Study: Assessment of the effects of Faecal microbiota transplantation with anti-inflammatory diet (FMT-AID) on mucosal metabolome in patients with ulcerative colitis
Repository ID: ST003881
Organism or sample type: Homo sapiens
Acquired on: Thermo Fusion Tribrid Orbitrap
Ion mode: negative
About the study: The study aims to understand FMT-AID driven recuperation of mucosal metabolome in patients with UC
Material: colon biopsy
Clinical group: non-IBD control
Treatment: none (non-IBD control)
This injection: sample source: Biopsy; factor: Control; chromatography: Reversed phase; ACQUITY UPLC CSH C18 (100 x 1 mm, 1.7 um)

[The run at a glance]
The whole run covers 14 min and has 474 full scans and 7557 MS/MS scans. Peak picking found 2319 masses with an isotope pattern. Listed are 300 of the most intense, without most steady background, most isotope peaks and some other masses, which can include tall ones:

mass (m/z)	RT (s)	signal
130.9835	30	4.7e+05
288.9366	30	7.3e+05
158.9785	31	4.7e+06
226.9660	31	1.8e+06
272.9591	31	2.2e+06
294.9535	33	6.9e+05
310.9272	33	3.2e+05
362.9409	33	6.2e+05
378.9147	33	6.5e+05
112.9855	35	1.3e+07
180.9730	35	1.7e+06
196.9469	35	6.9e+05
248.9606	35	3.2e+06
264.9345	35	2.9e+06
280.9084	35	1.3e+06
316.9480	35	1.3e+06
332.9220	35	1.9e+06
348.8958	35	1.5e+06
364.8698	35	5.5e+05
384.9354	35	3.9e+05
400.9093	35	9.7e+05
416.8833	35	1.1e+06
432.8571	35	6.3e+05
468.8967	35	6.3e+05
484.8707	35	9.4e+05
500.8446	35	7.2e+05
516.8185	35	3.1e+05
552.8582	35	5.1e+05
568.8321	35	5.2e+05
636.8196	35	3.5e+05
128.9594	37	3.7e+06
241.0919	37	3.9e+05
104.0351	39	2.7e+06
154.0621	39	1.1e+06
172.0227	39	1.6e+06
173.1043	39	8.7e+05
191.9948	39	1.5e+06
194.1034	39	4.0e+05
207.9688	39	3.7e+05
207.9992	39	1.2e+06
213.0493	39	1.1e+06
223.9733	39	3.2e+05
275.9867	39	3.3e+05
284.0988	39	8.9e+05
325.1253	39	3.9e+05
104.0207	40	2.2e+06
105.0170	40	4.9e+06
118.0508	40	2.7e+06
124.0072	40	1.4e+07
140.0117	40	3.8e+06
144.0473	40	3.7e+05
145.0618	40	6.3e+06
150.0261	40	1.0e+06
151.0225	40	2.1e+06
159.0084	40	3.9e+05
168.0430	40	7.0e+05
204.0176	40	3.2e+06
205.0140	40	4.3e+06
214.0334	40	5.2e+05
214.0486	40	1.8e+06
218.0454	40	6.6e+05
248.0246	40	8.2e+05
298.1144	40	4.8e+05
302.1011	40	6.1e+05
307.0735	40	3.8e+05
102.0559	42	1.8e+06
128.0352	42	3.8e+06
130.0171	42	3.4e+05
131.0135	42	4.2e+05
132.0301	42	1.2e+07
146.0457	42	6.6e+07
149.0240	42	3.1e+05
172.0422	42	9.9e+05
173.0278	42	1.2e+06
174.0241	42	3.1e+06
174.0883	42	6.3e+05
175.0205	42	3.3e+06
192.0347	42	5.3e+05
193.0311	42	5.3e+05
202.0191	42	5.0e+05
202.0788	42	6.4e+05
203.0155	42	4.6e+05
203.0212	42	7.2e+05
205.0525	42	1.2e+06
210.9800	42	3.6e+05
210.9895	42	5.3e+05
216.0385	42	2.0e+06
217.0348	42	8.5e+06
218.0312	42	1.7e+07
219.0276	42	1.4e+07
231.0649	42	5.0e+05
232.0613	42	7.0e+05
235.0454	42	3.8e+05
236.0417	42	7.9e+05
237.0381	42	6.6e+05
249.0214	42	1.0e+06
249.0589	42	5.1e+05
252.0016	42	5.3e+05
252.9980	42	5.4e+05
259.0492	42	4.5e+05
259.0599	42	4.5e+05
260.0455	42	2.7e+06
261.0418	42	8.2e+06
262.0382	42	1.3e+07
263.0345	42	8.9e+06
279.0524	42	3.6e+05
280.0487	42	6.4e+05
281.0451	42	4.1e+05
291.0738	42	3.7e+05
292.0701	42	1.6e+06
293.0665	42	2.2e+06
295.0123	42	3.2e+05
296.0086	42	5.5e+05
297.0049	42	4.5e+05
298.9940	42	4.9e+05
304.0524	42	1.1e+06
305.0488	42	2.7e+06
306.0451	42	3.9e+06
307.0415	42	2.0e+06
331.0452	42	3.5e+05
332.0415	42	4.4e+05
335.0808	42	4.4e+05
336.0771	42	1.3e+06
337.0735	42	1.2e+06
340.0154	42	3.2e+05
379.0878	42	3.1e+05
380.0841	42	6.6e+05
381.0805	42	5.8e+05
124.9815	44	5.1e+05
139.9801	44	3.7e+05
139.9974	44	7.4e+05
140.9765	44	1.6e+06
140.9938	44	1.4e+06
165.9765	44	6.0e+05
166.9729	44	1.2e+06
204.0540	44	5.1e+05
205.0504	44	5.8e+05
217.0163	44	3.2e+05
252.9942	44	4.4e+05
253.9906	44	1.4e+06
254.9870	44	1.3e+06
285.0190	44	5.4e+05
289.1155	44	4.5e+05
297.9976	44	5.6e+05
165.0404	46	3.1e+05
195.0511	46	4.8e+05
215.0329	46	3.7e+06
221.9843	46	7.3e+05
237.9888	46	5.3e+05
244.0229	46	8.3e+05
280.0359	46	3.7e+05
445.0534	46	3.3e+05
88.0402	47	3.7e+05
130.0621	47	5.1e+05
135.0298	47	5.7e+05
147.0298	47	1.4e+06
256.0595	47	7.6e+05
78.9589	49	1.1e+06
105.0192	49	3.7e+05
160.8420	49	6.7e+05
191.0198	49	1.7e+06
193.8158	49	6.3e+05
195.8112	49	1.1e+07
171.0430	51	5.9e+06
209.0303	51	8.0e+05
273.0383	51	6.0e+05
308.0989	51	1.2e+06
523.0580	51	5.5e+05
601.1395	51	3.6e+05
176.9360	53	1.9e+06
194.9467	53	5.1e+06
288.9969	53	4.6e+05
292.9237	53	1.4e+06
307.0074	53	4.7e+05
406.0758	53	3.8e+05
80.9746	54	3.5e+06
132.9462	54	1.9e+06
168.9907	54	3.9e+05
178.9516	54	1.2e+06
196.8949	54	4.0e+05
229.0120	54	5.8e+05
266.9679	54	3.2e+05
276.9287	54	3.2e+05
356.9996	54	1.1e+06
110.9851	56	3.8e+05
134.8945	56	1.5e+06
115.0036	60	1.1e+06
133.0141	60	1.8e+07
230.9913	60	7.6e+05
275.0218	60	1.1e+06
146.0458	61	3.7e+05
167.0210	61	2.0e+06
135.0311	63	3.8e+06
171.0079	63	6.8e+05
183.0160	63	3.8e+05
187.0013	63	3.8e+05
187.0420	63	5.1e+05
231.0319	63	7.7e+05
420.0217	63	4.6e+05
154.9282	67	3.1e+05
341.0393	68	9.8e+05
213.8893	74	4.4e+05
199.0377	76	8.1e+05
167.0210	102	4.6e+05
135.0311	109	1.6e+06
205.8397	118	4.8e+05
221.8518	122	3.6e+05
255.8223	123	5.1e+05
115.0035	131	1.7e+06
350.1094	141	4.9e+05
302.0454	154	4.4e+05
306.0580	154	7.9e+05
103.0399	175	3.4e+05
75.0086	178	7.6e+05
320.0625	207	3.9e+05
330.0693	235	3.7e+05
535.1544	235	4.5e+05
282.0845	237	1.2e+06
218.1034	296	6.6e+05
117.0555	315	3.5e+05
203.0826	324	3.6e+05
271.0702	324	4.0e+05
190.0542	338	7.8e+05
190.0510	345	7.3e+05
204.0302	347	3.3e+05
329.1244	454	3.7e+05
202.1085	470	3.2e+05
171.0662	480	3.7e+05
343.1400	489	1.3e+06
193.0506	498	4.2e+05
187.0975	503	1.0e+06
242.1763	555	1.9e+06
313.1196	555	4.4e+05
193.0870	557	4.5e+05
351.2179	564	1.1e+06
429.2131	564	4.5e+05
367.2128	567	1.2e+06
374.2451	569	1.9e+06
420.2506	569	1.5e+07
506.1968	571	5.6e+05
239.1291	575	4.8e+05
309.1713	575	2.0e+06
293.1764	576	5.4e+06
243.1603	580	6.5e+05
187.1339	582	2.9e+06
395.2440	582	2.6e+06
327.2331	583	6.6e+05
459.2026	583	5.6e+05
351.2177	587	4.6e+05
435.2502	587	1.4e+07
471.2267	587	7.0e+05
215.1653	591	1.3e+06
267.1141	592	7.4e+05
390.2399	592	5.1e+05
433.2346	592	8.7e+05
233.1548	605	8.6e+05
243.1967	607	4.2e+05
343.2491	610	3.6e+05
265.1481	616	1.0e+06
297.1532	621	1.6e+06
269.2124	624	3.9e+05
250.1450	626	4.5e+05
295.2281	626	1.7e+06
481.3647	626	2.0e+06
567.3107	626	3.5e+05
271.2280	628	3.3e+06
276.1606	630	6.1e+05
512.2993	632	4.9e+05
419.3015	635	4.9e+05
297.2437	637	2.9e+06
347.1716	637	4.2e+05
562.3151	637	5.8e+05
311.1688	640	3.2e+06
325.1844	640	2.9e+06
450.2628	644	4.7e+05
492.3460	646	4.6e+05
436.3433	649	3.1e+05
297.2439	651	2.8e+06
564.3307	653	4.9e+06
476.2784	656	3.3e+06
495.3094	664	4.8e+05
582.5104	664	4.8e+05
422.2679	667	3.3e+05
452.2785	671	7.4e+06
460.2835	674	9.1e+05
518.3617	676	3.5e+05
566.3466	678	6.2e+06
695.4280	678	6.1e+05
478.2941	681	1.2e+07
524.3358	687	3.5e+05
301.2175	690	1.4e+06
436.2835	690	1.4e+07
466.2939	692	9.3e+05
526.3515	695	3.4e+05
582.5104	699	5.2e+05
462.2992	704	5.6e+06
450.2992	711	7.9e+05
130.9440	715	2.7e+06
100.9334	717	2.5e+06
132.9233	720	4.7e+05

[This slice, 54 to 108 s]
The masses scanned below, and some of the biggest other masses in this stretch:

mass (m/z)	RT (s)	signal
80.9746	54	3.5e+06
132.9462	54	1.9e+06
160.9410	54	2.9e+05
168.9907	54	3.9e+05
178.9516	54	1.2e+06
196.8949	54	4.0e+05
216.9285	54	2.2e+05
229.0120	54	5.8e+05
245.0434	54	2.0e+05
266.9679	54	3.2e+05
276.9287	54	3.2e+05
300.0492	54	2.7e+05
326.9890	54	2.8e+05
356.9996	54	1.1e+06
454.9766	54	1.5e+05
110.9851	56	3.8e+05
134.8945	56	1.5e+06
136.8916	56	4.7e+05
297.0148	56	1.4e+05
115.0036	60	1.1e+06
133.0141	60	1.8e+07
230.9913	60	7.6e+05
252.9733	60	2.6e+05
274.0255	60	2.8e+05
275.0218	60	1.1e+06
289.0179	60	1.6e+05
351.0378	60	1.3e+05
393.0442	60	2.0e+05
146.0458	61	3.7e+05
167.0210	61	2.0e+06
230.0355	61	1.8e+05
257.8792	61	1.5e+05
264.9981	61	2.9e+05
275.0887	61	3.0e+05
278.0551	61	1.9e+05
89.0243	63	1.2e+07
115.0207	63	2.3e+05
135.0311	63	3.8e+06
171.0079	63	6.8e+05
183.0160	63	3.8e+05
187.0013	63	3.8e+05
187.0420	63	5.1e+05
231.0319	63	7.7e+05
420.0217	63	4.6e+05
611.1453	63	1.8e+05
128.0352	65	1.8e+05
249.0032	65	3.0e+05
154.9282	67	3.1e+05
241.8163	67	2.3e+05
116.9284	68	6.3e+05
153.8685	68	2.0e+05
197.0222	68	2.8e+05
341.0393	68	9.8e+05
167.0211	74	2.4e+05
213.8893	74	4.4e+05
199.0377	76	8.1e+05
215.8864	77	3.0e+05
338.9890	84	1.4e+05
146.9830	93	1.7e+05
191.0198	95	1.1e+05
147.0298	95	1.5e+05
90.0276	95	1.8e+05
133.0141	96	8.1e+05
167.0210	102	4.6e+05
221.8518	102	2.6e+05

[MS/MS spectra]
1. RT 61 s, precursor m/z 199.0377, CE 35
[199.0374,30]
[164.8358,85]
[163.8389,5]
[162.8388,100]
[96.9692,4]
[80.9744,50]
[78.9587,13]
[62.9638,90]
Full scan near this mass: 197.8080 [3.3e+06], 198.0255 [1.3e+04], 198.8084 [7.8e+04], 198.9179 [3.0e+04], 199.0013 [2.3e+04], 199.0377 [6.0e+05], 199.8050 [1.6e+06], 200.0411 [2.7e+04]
C5H12O6P-; most likely C5H13O6P as [M-H]-. No structure assigned. Some main peaks are unassigned, so the spectrum may be mixed.

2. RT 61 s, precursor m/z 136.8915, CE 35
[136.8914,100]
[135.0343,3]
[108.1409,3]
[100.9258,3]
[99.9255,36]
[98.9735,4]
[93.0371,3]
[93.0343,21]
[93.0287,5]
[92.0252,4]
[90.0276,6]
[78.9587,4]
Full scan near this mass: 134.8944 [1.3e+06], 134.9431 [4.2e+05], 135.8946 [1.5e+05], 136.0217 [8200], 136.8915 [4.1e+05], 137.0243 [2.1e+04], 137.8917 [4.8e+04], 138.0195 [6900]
Reads as inorganic or metal-containing ion.

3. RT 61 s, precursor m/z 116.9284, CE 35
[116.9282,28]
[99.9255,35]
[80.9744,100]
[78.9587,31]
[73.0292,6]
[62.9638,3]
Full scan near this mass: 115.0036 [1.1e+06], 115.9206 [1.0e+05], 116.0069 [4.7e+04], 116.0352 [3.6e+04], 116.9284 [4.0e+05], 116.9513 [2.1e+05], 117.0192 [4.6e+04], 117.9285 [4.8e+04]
Reads as inorganic or metal-containing ion.

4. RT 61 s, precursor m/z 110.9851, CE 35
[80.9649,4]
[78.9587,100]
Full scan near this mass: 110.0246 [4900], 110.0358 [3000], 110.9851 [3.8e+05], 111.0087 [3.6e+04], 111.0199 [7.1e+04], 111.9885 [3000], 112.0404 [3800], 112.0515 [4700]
Likely Methyl dihydrogen phosphate, COP(=O)(O)O (CH5O4P, [M-H]-).
Annotated peaks: 78.9587: O3P- metaphosphate
Possible structures for CH5O4P [M-H]- (probability): Methyl dihydrogen phosphate, COP(=O)(O)O: 81%; none of these: 19%

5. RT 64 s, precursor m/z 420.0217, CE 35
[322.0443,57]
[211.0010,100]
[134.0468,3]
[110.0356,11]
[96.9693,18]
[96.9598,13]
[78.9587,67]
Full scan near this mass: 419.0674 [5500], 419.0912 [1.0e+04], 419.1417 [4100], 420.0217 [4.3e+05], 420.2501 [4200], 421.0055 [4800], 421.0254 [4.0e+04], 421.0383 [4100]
Ion C9H16N3O12P2-; neutral C9H17N3O12P2, RDBE 4; structure open.
Annotated peaks: 78.9587: O3P-; 96.9693: H2O4P-; 110.0356: C4H4N3O-; 211.0010: C5H8O7P-; 322.0443: C9H13N3O8P- (H3PO4 lost)

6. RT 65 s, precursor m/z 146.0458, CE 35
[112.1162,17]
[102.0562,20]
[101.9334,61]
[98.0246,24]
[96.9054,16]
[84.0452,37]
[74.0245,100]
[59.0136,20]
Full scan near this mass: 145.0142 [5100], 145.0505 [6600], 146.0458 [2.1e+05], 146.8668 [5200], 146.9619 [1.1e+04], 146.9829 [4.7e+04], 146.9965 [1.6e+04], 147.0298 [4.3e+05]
C5H8NO4-; most likely C5H9NO4 as [M-H]-. No structure assigned.
Annotated peaks: 59.0136: C2H3O2- (C3H5NO2 lost); 74.0245: C2H4NO2- (C3H4O2 lost); 84.0452: C4H6NO- (CH2O3 lost); 98.0246: C4H4NO2- (CH4O2 lost); 102.0562: C4H8NO2- (CO2 lost)
Possible structures for C5H9NO4 [M-H]- (probability): N-acetylserine, CC(=O)NC(CO)C(=O)O: 15%; 3-(Carboxymethylamino)propanoic acid, O=C(O)CCNCC(=O)O: 7%; none of these: 78%

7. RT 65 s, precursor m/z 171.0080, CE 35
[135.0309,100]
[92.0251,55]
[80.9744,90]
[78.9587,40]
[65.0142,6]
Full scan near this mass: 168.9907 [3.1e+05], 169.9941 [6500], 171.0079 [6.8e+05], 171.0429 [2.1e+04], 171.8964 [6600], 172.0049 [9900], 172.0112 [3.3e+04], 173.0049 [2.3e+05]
Composition C5H4ClN4O-; not identified further.
Annotated peaks: 65.0142: C3HN2-; 92.0251: C4H2N3- (CH2ClNO lost); 135.0309: C5H3N4O- (HCl lost)

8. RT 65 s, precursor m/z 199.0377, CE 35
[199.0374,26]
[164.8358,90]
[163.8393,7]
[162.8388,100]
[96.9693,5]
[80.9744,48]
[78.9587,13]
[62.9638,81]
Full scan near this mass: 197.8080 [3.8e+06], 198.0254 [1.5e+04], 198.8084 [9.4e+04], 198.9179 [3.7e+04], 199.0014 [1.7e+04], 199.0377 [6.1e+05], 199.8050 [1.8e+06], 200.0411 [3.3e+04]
C5H12O6P-; most likely C5H13O6P as [M-H]-. No structure assigned. Some main peaks are unassigned, so the spectrum may be mixed.

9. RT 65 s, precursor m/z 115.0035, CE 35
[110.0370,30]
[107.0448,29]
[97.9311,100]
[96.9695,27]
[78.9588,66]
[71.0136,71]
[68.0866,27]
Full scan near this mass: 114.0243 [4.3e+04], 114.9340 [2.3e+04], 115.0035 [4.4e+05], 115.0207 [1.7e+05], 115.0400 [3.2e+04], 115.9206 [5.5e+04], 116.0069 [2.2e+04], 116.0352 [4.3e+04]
C4H3O4-; most likely C4H4O4 as [M-H]-. No structure assigned. Some main peaks are unassigned, so the spectrum may be mixed.

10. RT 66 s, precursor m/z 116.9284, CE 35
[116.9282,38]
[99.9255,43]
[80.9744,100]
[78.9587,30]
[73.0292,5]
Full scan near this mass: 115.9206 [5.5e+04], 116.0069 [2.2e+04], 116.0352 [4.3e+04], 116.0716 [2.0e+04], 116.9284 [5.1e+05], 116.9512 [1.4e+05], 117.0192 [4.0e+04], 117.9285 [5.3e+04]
Reads as inorganic or metal-containing ion.

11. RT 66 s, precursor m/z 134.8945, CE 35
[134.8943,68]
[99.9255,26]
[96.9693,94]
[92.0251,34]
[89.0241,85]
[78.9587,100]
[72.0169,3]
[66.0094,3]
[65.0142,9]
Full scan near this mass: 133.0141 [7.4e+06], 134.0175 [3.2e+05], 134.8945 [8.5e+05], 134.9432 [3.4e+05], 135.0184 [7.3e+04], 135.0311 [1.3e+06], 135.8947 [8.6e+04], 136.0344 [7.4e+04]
No confident match or formula. The spectrum may be mixed.

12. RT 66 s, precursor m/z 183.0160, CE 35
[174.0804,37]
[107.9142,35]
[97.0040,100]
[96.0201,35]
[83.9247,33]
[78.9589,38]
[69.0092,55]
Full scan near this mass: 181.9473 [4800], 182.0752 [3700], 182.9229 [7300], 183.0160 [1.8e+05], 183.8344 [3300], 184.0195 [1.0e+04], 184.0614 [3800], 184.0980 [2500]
C5H3N4O4-; most likely C5H4N4O4 as [M-H]-. No structure assigned.
Annotated peaks: 69.0092: C2HN2O-; 96.0201: C3H2N3O- (C2HNO3 lost); 97.0040: C3HN2O2- (C2H2N2O2 lost)
Possible structures for C5H4N4O4 [M-H]- (probability): 5-Hydroxyisourate, O=C1N=C(O)C2(O)NC(O)=NC2=N1: 22%; 1,3,6,8-Tetraazaspiro[4.4]nonane-2,4,7,9-tetrone, O=C1NC(=O)C2(N1)NC(=O)NC2=O: 15%; 7-hydroxy-3,9-dihydropurine-2,6,8-trione, O=c1[nH]c(=O)c2c([nH]1)[nH]c(=O)n2O: 9%; O=C1NC(=O)C23NC(=O)NC2(N1)O3: 5%; none of these: 49%

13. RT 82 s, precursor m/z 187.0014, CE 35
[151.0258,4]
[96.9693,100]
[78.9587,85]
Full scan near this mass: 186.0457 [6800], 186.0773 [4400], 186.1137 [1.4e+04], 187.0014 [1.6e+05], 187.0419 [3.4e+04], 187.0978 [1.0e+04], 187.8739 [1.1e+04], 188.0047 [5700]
C3H8O7P-; most likely C3H9O7P as [M-H]-. No structure assigned. Likely class: Organic phosphoric acids and derivatives.
Annotated peaks: 78.9587: O3P-; 96.9693: H2O4P- (C3H6O3 lost)
Possible structures for C3H9O7P [M-H]- (probability): [(2R)-2,3,3-trihydroxypropyl] dihydrogen phosphate, O=P(O)(O)OCC(O)C(O)O: 32%; 1,2,3-trihydroxypropyl dihydrogen phosphate, O=P(O)(O)OC(O)C(O)CO: 11%; 2,2,3-trihydroxypropyl dihydrogen phosphate, O=P(O)(O)OCC(O)(O)CO: 6%; CC(O)C(O)(O)OP(=O)(O)O (in silico): 3%; none of these: 48%

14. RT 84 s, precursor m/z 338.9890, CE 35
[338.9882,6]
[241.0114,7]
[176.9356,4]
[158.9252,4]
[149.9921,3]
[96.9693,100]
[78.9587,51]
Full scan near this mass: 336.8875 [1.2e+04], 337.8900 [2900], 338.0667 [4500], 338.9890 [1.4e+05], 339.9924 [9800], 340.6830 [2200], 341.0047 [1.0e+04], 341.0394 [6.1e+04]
C6H13O12P2-; most likely C6H14O12P2 as [M-H]-. No structure assigned.
Annotated peaks: 78.9587: O3P-; 96.9693: H2O4P-; 241.0114: C6H10O8P- (H3PO4 lost); 338.9882: precursor

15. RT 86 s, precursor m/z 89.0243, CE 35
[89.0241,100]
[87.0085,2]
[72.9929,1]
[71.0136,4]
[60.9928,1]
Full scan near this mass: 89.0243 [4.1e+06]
Composition C3H5O3-; not identified further. Possibly formed in the source.
Annotated peaks: 60.9928: CHO3- (C2H4 lost); 71.0136: C3H3O2- (H2O lost); 72.9929: C2HO3- (CH4 lost); 89.0241: precursor

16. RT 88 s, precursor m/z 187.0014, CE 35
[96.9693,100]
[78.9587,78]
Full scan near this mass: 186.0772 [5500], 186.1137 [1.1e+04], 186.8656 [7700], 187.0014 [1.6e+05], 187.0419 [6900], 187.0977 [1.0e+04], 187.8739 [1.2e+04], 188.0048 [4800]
C3H8O7P-; most likely C3H9O7P as [M-H]-. No structure assigned.
Annotated peaks: 78.9587: O3P-; 96.9693: H2O4P- (C3H6O3 lost)
Possible structures for C3H9O7P [M-H]- (probability): [(2R)-2,3,3-trihydroxypropyl] dihydrogen phosphate, O=P(O)(O)OCC(O)C(O)O: 32%; 1,2,3-trihydroxypropyl dihydrogen phosphate, O=P(O)(O)OC(O)C(O)CO: 11%; 2,2,3-trihydroxypropyl dihydrogen phosphate, O=P(O)(O)OCC(O)(O)CO: 6%; CC(O)C(O)(O)OP(=O)(O)O (in silico): 3%; none of these: 48%

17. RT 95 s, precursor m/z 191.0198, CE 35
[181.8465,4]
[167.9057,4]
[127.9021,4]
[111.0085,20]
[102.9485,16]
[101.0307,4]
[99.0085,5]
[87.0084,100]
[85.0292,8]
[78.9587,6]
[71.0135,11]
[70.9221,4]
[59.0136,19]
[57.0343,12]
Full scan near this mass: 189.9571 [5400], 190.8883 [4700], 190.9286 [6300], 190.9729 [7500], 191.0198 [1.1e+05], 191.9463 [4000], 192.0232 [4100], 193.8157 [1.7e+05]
Composition C6H7O7-; not identified further.
Annotated peaks: 57.0343: C3H5O-; 59.0136: C2H3O2-; 71.0135: C3H3O2-; 85.0292: C4H5O2-; 87.0084: C3H3O3-; 99.0085: C4H3O3- (C2H4O4 lost); 111.0085: C5H3O3- (CH4O4 lost)

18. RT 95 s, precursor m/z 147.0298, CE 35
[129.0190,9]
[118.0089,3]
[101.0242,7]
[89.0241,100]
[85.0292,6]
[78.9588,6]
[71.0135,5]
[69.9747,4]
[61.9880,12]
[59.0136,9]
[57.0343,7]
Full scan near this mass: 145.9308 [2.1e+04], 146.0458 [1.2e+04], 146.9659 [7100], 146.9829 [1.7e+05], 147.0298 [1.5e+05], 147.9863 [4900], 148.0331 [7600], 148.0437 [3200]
Composition C5H7O5-; not identified further.
Annotated peaks: 57.0343: C3H5O- (C2H2O4 lost); 59.0136: C2H3O2- (C3H4O3 lost); 71.0135: C3H3O2- (C2H4O3 lost); 85.0292: C4H5O2- (CH2O3 lost); 89.0241: C3H5O3- (C2H2O2 lost); 101.0242: C4H5O3- (CH2O2 lost); 129.0190: C5H5O4- (H2O lost)

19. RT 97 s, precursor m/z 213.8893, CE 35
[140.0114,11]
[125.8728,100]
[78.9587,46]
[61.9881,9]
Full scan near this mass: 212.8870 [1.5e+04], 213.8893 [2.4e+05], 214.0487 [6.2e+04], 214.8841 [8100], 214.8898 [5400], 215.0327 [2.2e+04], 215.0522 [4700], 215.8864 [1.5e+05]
Reads as inorganic or metal-containing ion.

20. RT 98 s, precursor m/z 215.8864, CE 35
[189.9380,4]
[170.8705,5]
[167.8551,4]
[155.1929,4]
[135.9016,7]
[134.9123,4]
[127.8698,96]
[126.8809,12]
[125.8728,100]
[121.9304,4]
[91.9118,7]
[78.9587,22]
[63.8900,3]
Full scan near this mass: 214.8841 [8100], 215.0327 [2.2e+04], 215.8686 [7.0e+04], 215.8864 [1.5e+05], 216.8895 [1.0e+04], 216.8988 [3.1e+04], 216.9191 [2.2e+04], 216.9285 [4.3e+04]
Reads as inorganic or metal-containing ion.

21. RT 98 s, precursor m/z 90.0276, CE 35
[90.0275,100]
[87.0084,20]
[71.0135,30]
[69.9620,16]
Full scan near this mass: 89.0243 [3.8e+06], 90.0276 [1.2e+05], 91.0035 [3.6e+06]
Best ion formula, uncertain: C3H5O3-. What was isolated is the M+1 isotope of that ion.

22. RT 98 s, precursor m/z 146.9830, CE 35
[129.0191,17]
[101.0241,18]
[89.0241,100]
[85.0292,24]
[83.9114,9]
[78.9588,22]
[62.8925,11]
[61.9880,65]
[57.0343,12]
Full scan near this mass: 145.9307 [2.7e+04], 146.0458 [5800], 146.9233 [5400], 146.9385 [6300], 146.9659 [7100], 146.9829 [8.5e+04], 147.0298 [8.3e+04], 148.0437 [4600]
No confident match or formula. The spectrum may be mixed.

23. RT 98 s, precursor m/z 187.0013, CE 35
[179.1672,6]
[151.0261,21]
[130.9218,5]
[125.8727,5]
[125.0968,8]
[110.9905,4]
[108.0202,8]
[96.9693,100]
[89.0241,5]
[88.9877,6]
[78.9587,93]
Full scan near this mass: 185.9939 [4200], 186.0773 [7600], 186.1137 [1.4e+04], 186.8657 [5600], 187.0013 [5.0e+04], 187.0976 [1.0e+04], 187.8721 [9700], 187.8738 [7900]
C3H8O7P-; most likely C3H9O7P as [M-H]-. No structure assigned.
Annotated peaks: 78.9587: O3P-; 88.9877: C2HO4-; 89.0241: C3H5O3- (H3PO4 lost); 96.9693: H2O4P- (C3H6O3 lost)
Possible structures for C3H9O7P [M-H]- (probability): [(2R)-2,3,3-trihydroxypropyl] dihydrogen phosphate, O=P(O)(O)OCC(O)C(O)O: 32%; 1,2,3-trihydroxypropyl dihydrogen phosphate, O=P(O)(O)OC(O)C(O)CO: 11%; 2,2,3-trihydroxypropyl dihydrogen phosphate, O=P(O)(O)OCC(O)(O)CO: 6%; CC(O)C(O)(O)OP(=O)(O)O (in silico): 3%; none of these: 48%

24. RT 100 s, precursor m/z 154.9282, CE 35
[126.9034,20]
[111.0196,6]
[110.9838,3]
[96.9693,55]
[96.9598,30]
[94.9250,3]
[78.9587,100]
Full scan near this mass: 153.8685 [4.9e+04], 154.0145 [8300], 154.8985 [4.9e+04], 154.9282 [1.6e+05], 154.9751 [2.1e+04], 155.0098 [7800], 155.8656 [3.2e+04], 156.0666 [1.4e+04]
Reads as inorganic or metal-containing ion.

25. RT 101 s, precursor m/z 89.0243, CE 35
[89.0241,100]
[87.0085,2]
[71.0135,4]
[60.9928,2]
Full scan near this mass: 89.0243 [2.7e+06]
Likely Lactic acid, CC(O)C(=O)O (C3H6O3, [M-H]-).
Annotated peaks: 60.9928: CHO3- (C2H4 lost); 71.0135: C3H3O2- (H2O lost); 89.0241: precursor
Possible structures for C3H6O3 [M-H]- (probability): Lactic acid, CC(O)C(=O)O: 87%; Dihydroxyacetone, O=C(CO)CO: 6%; none of these: 7%

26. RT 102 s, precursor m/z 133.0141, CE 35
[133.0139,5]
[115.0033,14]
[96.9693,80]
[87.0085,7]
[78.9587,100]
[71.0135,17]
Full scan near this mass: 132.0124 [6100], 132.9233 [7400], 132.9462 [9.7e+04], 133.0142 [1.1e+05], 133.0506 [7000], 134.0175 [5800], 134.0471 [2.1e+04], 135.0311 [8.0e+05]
Composition C4H5O5-; not identified further. Some main peaks are unassigned, so the spectrum may be mixed. The spectrum may be mixed.

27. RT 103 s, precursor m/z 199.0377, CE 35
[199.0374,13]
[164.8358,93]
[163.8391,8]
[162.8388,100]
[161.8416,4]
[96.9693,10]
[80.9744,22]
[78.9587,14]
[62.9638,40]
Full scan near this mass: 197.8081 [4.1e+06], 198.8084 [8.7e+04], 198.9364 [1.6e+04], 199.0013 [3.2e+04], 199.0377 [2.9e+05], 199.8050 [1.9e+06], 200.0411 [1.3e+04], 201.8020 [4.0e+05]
C5H12O6P-; most likely C5H13O6P as [M-H]-. No structure assigned. Some main peaks are unassigned, so the spectrum may be mixed.

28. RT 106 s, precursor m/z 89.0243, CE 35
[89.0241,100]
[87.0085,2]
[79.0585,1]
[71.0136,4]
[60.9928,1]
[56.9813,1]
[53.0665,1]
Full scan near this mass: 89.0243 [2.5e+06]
Composition C3H5O3-; not identified further.
Annotated peaks: 60.9928: CHO3- (C2H4 lost); 71.0136: C3H3O2- (H2O lost); 89.0241: precursor

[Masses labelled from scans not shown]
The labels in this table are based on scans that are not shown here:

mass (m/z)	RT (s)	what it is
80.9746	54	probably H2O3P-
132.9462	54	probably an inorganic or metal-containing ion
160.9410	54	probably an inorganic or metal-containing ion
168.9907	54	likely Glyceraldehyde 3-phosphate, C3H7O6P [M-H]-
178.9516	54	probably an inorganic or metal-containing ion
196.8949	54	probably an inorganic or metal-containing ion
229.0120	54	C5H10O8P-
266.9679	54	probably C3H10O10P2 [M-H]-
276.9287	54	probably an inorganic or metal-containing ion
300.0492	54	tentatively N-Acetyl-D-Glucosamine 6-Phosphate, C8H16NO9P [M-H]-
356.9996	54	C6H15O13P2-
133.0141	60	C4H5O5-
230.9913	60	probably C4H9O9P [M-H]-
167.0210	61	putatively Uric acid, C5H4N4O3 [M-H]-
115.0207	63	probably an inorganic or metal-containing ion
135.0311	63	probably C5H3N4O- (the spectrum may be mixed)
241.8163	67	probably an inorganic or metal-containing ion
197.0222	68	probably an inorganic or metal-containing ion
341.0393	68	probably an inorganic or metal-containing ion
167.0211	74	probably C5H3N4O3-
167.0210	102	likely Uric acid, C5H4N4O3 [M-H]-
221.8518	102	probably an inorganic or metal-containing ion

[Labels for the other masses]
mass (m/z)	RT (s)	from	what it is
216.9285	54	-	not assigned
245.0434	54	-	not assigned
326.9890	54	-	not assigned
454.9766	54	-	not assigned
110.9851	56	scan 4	likely Methyl dihydrogen phosphate, CH5O4P [M-H]-
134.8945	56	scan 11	not assigned
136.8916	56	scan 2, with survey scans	probably an isotope peak of 134.8945
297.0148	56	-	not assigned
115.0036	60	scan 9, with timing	probably [M-H-H2O]- of the molecule that gives 133.0141 (C4H6O5)
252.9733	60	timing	probably [M+Na-2H]- of the molecule that gives 230.9913 (C4H9O9P)
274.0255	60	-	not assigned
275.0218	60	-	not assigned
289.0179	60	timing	probably [2M+Na-2H]- of the molecule that gives 133.0141 (C4H6O5)
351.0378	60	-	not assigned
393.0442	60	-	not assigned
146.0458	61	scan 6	probably C5H9NO4 [M-H]-
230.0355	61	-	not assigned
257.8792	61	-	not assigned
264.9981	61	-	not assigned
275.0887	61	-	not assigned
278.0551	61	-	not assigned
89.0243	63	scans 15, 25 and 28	likely Lactic acid, C3H6O3 [M-H]-
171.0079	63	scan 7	C5H4ClN4O-
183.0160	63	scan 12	probably C5H4N4O4 [M-H]-
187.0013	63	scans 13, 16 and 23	probably C3H9O7P [M-H]-
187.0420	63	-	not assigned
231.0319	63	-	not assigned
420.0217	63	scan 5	C9H16N3O12P2-
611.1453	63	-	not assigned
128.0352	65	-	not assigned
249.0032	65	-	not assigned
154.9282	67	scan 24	probably an inorganic or metal-containing ion
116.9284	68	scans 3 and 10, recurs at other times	probably an inorganic or metal-containing ion (perhaps background, or a peak's tail)
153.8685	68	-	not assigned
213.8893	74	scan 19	probably an inorganic or metal-containing ion
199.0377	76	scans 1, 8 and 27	probably C5H13O6P [M-H]- (the spectrum may be mixed)
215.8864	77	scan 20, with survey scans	probably an isotope peak of 213.8893
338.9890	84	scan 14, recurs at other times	probably C6H14O12P2 [M-H]- (perhaps background, or a peak's tail)
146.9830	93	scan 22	not assigned
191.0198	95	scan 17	C6H7O7-
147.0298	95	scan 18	C5H7O5-
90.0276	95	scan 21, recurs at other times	perhaps an isotope peak of C3H5O3- (perhaps background, or a peak's tail)
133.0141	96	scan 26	probably C4H5O5- (the spectrum may be mixed)

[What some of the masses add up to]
- At 60 s, 2 masses probably come from one molecule, C4H9O9P: 230.9913 [M-H]- and 252.9733 [M+Na-2H]-.
- At 60 s, 3 masses probably come from one molecule, C4H6O5: 133.0141 [M-H]-, 115.0036 [M-H-H2O]- and 289.0179 [2M+Na-2H]-.